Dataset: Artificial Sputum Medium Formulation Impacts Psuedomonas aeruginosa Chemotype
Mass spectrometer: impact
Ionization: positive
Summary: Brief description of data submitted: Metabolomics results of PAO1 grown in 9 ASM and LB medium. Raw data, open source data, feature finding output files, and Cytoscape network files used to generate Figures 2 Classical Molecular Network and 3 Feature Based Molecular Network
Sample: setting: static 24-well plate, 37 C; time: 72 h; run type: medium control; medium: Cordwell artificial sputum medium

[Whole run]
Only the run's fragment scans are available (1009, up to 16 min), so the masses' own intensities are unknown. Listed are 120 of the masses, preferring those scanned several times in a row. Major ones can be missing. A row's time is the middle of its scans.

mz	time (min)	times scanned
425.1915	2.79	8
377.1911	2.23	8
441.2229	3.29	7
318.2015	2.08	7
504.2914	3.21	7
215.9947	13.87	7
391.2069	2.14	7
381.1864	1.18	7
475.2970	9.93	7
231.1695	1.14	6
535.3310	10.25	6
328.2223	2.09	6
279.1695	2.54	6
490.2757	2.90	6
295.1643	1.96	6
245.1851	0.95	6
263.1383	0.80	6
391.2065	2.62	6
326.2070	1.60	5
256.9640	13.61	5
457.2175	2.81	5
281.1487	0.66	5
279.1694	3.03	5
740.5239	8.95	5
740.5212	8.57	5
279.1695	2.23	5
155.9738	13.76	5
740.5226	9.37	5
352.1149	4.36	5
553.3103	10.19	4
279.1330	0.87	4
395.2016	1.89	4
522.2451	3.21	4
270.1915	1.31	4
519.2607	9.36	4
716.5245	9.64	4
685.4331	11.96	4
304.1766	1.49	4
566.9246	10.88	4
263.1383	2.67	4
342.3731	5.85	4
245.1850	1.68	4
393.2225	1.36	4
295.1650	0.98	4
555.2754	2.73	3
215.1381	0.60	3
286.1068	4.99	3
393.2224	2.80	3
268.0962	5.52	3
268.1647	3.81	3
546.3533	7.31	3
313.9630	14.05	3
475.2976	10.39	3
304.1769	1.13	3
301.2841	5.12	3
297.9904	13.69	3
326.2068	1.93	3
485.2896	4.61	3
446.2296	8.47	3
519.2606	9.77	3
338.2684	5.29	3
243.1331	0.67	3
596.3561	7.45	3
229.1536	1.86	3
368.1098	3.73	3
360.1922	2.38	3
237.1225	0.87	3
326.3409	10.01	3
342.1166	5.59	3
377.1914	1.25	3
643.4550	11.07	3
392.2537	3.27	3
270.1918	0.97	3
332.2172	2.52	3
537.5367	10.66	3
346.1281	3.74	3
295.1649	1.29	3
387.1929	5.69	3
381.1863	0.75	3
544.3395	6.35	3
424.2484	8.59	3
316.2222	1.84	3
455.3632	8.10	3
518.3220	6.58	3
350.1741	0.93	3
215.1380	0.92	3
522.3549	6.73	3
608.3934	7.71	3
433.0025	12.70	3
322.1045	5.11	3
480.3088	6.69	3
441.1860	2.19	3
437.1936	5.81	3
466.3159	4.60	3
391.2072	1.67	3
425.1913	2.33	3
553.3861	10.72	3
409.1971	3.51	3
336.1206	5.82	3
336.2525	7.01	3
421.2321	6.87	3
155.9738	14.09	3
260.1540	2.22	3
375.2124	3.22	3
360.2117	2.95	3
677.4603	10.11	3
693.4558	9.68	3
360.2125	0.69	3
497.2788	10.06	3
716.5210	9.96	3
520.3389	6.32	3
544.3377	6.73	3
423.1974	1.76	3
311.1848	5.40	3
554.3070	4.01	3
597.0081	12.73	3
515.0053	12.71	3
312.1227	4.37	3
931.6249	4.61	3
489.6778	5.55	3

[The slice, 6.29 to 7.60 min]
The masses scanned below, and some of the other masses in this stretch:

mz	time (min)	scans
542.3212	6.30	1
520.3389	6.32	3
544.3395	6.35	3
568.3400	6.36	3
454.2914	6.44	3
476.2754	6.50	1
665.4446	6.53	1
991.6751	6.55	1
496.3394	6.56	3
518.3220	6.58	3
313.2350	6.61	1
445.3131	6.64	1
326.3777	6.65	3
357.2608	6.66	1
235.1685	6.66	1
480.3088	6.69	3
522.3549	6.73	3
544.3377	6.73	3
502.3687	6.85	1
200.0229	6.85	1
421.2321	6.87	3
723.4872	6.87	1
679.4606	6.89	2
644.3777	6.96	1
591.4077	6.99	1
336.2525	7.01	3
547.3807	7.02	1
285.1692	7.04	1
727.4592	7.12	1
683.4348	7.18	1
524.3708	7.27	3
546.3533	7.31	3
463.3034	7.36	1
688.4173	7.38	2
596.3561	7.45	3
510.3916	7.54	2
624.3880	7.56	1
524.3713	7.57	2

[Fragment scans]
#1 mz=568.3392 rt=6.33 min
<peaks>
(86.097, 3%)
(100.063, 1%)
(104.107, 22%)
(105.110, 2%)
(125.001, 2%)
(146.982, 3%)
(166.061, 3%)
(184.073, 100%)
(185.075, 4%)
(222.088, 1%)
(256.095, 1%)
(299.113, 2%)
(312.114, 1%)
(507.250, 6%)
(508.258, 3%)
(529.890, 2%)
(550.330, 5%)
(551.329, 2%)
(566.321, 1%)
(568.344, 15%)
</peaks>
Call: Probably LPC 22:6, C30H50NO7P, as [M+H]+.
Annotated peaks: m/z 104.107 C5H14NO+ | m/z 184.073 C5H15NO4P+ | m/z 550.330 C30H49NO6P+ (loss of H2O) | m/z 568.344 C30H51NO7P+ precursor

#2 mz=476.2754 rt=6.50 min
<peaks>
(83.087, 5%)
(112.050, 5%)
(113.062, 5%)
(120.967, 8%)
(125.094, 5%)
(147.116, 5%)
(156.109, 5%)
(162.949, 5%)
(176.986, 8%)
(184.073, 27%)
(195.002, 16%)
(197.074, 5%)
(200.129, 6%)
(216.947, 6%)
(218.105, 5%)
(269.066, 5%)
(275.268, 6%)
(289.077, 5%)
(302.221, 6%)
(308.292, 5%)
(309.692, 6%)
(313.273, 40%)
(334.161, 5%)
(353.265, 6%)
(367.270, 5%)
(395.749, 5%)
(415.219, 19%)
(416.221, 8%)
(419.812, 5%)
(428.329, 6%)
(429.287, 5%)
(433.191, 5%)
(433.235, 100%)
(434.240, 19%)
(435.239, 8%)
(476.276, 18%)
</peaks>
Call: Ion formula C21H44NNaO7P+; adduct and structure open.

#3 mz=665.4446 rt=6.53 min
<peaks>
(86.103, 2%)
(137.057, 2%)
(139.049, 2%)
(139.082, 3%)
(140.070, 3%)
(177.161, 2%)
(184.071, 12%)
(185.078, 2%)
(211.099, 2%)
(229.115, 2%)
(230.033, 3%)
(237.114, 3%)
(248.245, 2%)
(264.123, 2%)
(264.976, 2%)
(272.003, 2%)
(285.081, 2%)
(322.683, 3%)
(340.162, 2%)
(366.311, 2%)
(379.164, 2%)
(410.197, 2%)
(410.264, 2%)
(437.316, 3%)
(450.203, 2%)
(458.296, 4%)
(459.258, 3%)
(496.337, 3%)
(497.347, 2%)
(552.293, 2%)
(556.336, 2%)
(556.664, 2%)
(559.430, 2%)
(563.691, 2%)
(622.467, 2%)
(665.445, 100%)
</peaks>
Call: Fragments with one fitting formula: 139.049 C6H7N2O2+.

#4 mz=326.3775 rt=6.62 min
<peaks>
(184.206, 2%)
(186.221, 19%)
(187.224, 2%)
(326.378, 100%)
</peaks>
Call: Likely Didecyl-dimethylammonium, CCCCCCCCCC[N+](C)(C)CCCCCCCCCC or a close isomer (C22H48N, [M]+).
Annotated peaks: m/z 184.206 C12H26N+ (loss of C10H22) | m/z 186.221 C12H28N+ (loss of C10H20) | m/z 326.378 C22H48N+ precursor

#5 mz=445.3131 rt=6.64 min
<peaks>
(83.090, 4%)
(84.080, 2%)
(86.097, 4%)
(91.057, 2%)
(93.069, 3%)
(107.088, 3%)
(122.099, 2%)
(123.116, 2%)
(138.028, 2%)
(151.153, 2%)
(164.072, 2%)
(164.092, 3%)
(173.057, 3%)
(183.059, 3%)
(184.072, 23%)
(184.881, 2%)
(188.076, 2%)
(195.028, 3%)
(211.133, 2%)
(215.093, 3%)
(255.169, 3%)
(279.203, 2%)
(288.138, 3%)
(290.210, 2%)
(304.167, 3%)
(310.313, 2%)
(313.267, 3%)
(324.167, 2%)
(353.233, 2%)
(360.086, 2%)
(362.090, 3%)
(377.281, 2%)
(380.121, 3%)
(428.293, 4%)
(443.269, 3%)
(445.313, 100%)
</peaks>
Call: Fragments with one fitting formula: 93.069 C7H9+, 86.097 C5H12N+.

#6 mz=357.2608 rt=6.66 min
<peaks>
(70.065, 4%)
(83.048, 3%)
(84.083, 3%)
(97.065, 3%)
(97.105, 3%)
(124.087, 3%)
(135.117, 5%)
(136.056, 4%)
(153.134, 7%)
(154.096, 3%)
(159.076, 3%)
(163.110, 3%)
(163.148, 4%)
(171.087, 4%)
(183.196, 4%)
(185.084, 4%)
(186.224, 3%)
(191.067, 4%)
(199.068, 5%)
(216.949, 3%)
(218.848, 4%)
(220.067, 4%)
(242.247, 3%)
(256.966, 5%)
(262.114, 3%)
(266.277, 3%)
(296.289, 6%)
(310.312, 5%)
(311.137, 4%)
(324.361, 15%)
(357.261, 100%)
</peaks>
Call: Fragments with one fitting formula: 171.087 C6H11N4O2+, 163.148 C12H19+, 135.117 C10H15+, 97.065 C6H9O+, 70.065 C4H8N+. Often a marker: 70.065 (proline immonium); isomers are possible.

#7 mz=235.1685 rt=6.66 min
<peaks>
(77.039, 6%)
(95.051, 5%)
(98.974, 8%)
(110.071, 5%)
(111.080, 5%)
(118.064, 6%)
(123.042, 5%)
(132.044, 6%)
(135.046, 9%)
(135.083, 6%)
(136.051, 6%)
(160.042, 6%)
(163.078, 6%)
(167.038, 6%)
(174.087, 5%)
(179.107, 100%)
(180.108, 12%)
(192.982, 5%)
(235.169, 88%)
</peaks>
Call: Likely formula C15H22O2 ([M+H]+, ion C15H23O2+). This scan alone may not settle the call.
Annotated peaks: m/z 77.039 C6H5+ (loss of C9H18O2) | m/z 111.080 C7H11O+ (loss of C8H12O) | m/z 179.107 C11H15O2+ (loss of C4H8) | m/z 235.169 C15H23O2+ precursor

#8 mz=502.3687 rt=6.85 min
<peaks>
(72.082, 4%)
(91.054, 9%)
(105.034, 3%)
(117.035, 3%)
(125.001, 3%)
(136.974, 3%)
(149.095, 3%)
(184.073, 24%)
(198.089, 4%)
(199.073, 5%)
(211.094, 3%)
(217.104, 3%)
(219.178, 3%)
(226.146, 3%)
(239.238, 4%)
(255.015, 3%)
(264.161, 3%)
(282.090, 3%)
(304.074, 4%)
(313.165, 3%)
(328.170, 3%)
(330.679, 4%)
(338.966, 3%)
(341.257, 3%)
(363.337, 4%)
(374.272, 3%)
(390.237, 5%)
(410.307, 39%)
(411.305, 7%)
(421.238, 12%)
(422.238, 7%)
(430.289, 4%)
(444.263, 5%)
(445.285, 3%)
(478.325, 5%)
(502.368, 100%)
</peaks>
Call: Precursor loses C3H9NO2 to 411.305. Fragments with one fitting formula: 91.054 C7H7+. Often a marker: 91.054 (benzyl or tropylium); isomers are possible.

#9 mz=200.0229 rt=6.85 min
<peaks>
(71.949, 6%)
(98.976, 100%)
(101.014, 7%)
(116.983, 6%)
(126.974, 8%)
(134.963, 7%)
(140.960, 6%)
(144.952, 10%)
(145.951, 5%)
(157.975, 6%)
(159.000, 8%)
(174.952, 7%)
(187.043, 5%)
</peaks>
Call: Likely inorganic or metal-containing ion.

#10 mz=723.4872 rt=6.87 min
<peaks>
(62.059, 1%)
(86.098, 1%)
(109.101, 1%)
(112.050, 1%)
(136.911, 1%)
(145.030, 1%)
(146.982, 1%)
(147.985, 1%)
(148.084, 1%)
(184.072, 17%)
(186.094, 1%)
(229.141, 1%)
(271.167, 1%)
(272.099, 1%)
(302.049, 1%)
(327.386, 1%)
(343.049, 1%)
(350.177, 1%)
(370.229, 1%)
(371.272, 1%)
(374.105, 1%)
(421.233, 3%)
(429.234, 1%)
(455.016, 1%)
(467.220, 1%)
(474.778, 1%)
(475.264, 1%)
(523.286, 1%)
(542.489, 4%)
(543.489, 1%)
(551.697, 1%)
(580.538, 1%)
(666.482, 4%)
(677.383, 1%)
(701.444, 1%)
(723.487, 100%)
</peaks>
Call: Fragments with one fitting formula: 112.050 C4H6N3O+, 109.101 C8H13+.

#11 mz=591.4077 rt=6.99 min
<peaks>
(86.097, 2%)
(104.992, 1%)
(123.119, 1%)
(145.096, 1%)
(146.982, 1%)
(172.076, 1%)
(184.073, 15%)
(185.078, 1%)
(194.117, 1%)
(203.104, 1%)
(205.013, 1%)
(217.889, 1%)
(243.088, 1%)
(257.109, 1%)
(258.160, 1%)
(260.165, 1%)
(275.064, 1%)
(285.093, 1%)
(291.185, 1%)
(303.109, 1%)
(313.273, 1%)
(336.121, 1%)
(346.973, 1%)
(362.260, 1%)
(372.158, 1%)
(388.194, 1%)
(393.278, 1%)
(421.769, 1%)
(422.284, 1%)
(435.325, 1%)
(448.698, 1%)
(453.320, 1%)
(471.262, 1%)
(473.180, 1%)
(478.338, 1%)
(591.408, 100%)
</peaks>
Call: Fragments with one fitting formula: 145.096 C6H13N2O2+, 86.097 C5H12N+.

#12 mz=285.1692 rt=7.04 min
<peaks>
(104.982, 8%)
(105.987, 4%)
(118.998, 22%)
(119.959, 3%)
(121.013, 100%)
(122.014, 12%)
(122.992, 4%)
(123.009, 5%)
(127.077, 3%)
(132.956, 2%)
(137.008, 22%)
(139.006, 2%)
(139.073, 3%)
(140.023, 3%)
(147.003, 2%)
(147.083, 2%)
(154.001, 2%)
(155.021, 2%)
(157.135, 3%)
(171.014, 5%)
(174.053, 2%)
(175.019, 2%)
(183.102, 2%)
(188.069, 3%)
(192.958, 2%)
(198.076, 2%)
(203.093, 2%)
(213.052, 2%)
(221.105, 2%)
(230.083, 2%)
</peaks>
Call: Tentative formulas, best first: C15H25O5+ 0.31.

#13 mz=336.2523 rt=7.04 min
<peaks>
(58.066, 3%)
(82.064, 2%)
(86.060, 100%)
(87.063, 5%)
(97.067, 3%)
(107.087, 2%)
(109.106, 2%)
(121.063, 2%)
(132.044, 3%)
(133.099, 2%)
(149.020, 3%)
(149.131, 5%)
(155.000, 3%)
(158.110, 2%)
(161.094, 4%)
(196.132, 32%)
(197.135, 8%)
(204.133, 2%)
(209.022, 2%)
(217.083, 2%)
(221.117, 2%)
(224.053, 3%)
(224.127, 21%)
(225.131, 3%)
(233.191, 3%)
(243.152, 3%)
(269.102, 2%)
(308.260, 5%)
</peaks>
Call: Likely formula C20H33NO3 ([M+H]+, ion C20H34NO3+). This scan alone may not settle the call.
Annotated peaks: m/z 86.060 C4H8NO+ | m/z 196.132 C11H18NO2+ (loss of C9H16O) | m/z 224.127 C12H18NO3+ (loss of C8H16)

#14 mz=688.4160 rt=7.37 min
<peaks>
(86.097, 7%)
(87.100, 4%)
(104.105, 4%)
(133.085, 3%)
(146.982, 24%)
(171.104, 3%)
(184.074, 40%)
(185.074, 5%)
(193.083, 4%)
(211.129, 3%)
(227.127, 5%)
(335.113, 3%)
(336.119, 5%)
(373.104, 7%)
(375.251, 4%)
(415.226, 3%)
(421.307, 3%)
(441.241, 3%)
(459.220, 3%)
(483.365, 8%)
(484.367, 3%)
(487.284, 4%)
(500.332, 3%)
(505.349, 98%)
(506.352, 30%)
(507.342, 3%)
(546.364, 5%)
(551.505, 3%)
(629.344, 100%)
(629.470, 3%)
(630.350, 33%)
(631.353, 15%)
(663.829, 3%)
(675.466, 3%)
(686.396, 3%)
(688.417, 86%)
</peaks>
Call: A weak lead: PC 25:1;O2, C33H64NO10P, [M+Na]+.
Annotated peaks: m/z 86.097 C5H12N+ | m/z 146.982 C2H5NaO4P+ | m/z 227.127 C12H19O4+ | m/z 629.344 C30H55NaO10P+ (loss of C3H9N) | m/z 688.417 C33H64NNaO10P+ precursor

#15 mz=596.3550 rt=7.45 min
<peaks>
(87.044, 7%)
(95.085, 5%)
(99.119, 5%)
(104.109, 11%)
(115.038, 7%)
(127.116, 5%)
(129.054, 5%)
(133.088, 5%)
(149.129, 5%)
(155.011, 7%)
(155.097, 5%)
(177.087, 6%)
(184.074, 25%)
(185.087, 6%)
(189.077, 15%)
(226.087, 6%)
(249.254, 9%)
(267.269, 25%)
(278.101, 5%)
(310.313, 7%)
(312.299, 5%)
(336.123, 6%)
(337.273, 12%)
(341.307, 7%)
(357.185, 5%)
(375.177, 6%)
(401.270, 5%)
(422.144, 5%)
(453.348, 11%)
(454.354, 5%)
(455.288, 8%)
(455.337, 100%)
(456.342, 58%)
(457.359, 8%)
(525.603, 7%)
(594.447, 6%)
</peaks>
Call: Ion formula C28H55NO10P+; adduct and structure open. This scan alone may not settle the call.
Annotated peaks: m/z 87.044 C4H7O2+ | m/z 95.085 C7H11+ | m/z 115.038 C5H7O3+ | m/z 129.054 C6H9O3+ | m/z 184.074 C5H15NO4P+ | m/z 189.077 C11H11NO2+• | m/z 226.087 C14H12NO2+ | m/z 267.269 C18H35O+ | m/z 278.101 C14H16NO5+ | m/z 337.273 C21H37O3+ | m/z 375.177 C14H32O9P+ | m/z 453.348 C27H50O3P+ (loss of CH5NO7) | m/z 455.337 C26H47O6+ (loss of C2H8NO4P) | m/z 456.342 C22H51NO6P+ (loss of C6H4O4)

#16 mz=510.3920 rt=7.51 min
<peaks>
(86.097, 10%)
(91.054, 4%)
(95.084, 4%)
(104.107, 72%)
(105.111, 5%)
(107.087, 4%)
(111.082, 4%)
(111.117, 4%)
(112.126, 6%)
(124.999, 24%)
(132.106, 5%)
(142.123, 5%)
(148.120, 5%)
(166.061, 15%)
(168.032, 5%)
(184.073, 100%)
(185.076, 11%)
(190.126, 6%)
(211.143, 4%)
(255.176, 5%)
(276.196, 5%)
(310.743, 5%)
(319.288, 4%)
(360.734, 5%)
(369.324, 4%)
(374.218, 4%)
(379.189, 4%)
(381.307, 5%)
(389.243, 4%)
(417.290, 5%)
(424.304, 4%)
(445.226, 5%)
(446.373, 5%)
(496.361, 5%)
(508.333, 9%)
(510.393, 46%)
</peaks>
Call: Likely formula C26H56NO6P ([M+H]+, ion C26H57NO6P+). This scan alone may not settle the call.
Annotated peaks: m/z 91.054 C7H7+ | m/z 95.084 C7H11+ | m/z 104.107 C5H14NO+ | m/z 111.117 C8H15+ | m/z 124.999 C2H6O4P+ | m/z 142.123 C8H16NO+ | m/z 184.073 C5H15NO4P+ | m/z 276.196 C17H26NO2+ | m/z 446.373 C25H53NO3P+ (loss of CH2O2 + H2O) | m/z 510.393 C26H57NO6P+ precursor

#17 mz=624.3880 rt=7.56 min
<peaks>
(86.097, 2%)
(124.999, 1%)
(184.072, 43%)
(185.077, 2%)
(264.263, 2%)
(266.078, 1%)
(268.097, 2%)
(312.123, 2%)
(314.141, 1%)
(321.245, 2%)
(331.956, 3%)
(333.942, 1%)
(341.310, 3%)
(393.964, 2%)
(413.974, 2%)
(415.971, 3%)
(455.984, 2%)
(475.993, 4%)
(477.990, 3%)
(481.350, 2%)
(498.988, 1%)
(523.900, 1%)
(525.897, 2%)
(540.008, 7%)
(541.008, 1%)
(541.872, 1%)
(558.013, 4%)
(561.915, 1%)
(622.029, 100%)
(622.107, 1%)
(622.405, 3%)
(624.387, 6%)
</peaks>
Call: Best ion formula, uncertain: C30H59NO10P+. Much of the strong signal is not assigned to this ion.

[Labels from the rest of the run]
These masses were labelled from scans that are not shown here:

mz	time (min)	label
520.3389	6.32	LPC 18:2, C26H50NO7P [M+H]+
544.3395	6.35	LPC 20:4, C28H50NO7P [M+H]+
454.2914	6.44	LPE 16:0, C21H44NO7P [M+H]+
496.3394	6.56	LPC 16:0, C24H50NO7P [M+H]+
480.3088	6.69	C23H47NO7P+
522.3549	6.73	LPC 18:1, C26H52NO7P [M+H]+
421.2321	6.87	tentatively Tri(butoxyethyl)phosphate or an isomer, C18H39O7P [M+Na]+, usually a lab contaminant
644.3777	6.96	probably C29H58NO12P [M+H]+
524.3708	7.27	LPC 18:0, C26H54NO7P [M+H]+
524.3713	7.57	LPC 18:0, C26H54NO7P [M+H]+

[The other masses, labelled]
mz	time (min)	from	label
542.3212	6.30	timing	probably [M+Na]+ of the molecule that gives 520.3389 (LPC 18:2)
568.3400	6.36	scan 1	likely LPC 22:6, C30H50NO7P [M+H]+
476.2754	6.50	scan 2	probably C21H44NNaO7P+
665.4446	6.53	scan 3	unknown
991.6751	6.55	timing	probably [2M+H]+ of the molecule that gives 496.3394 (LPC 16:0)
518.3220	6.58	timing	probably [M+Na]+ of the molecule that gives 496.3394 (LPC 16:0)
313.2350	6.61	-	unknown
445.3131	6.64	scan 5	unknown
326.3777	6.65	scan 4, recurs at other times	likely Didecyl-dimethylammonium or an isomer, C22H48N [M]+, usually a lab contaminant (perhaps background, or a peak's tail)
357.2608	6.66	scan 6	unknown
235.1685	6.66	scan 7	probably C15H22O2 [M+H]+
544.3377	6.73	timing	probably [M+Na]+ of the molecule that gives 522.3549 (LPC 18:1)
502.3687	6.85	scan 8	unknown
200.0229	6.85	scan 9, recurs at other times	probably an inorganic or metal-containing ion (perhaps background, or a peak's tail)
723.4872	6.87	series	probably an ethoxylated polymer, one of a series with steps of C2H4O
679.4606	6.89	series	probably an ethoxylated polymer, one of a series with steps of C2H4O
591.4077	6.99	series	probably an ethoxylated polymer, one of a series with steps of C2H4O
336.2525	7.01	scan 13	probably C20H33NO3 [M+H]+
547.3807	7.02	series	probably an ethoxylated polymer, one of a series with steps of C2H4O
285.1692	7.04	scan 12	unknown
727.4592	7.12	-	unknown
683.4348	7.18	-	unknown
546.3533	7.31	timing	probably [M+Na]+ of the molecule that gives 524.3708 (LPC 18:0)
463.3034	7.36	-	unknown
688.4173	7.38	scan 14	tentatively PC 25:1;O2, C33H64NO10P [M+Na]+
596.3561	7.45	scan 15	probably C28H55NO10P+
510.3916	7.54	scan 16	probably C26H56NO6P [M+H]+
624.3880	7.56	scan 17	tentatively C30H59NO10P+ (the spectrum may be mixed)

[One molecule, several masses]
- At 6.32 min, 2 masses probably come from one molecule, LPC 18:2 (C26H50NO7P): 520.3389 [M+H]+ and 542.3212 [M+Na]+.
- At 6.56 min, 3 masses probably come from one molecule, LPC 16:0 (C24H50NO7P): 496.3394 [M+H]+, 518.3220 [M+Na]+ and 991.6751 [2M+H]+.
- At 6.73 min, 2 masses probably come from one molecule, LPC 18:1 (C26H52NO7P): 522.3549 [M+H]+ and 544.3377 [M+Na]+.
- At 7.27 min, 2 masses probably come from one molecule, LPC 18:0 (C26H54NO7P): 524.3708 [M+H]+ and 546.3533 [M+Na]+.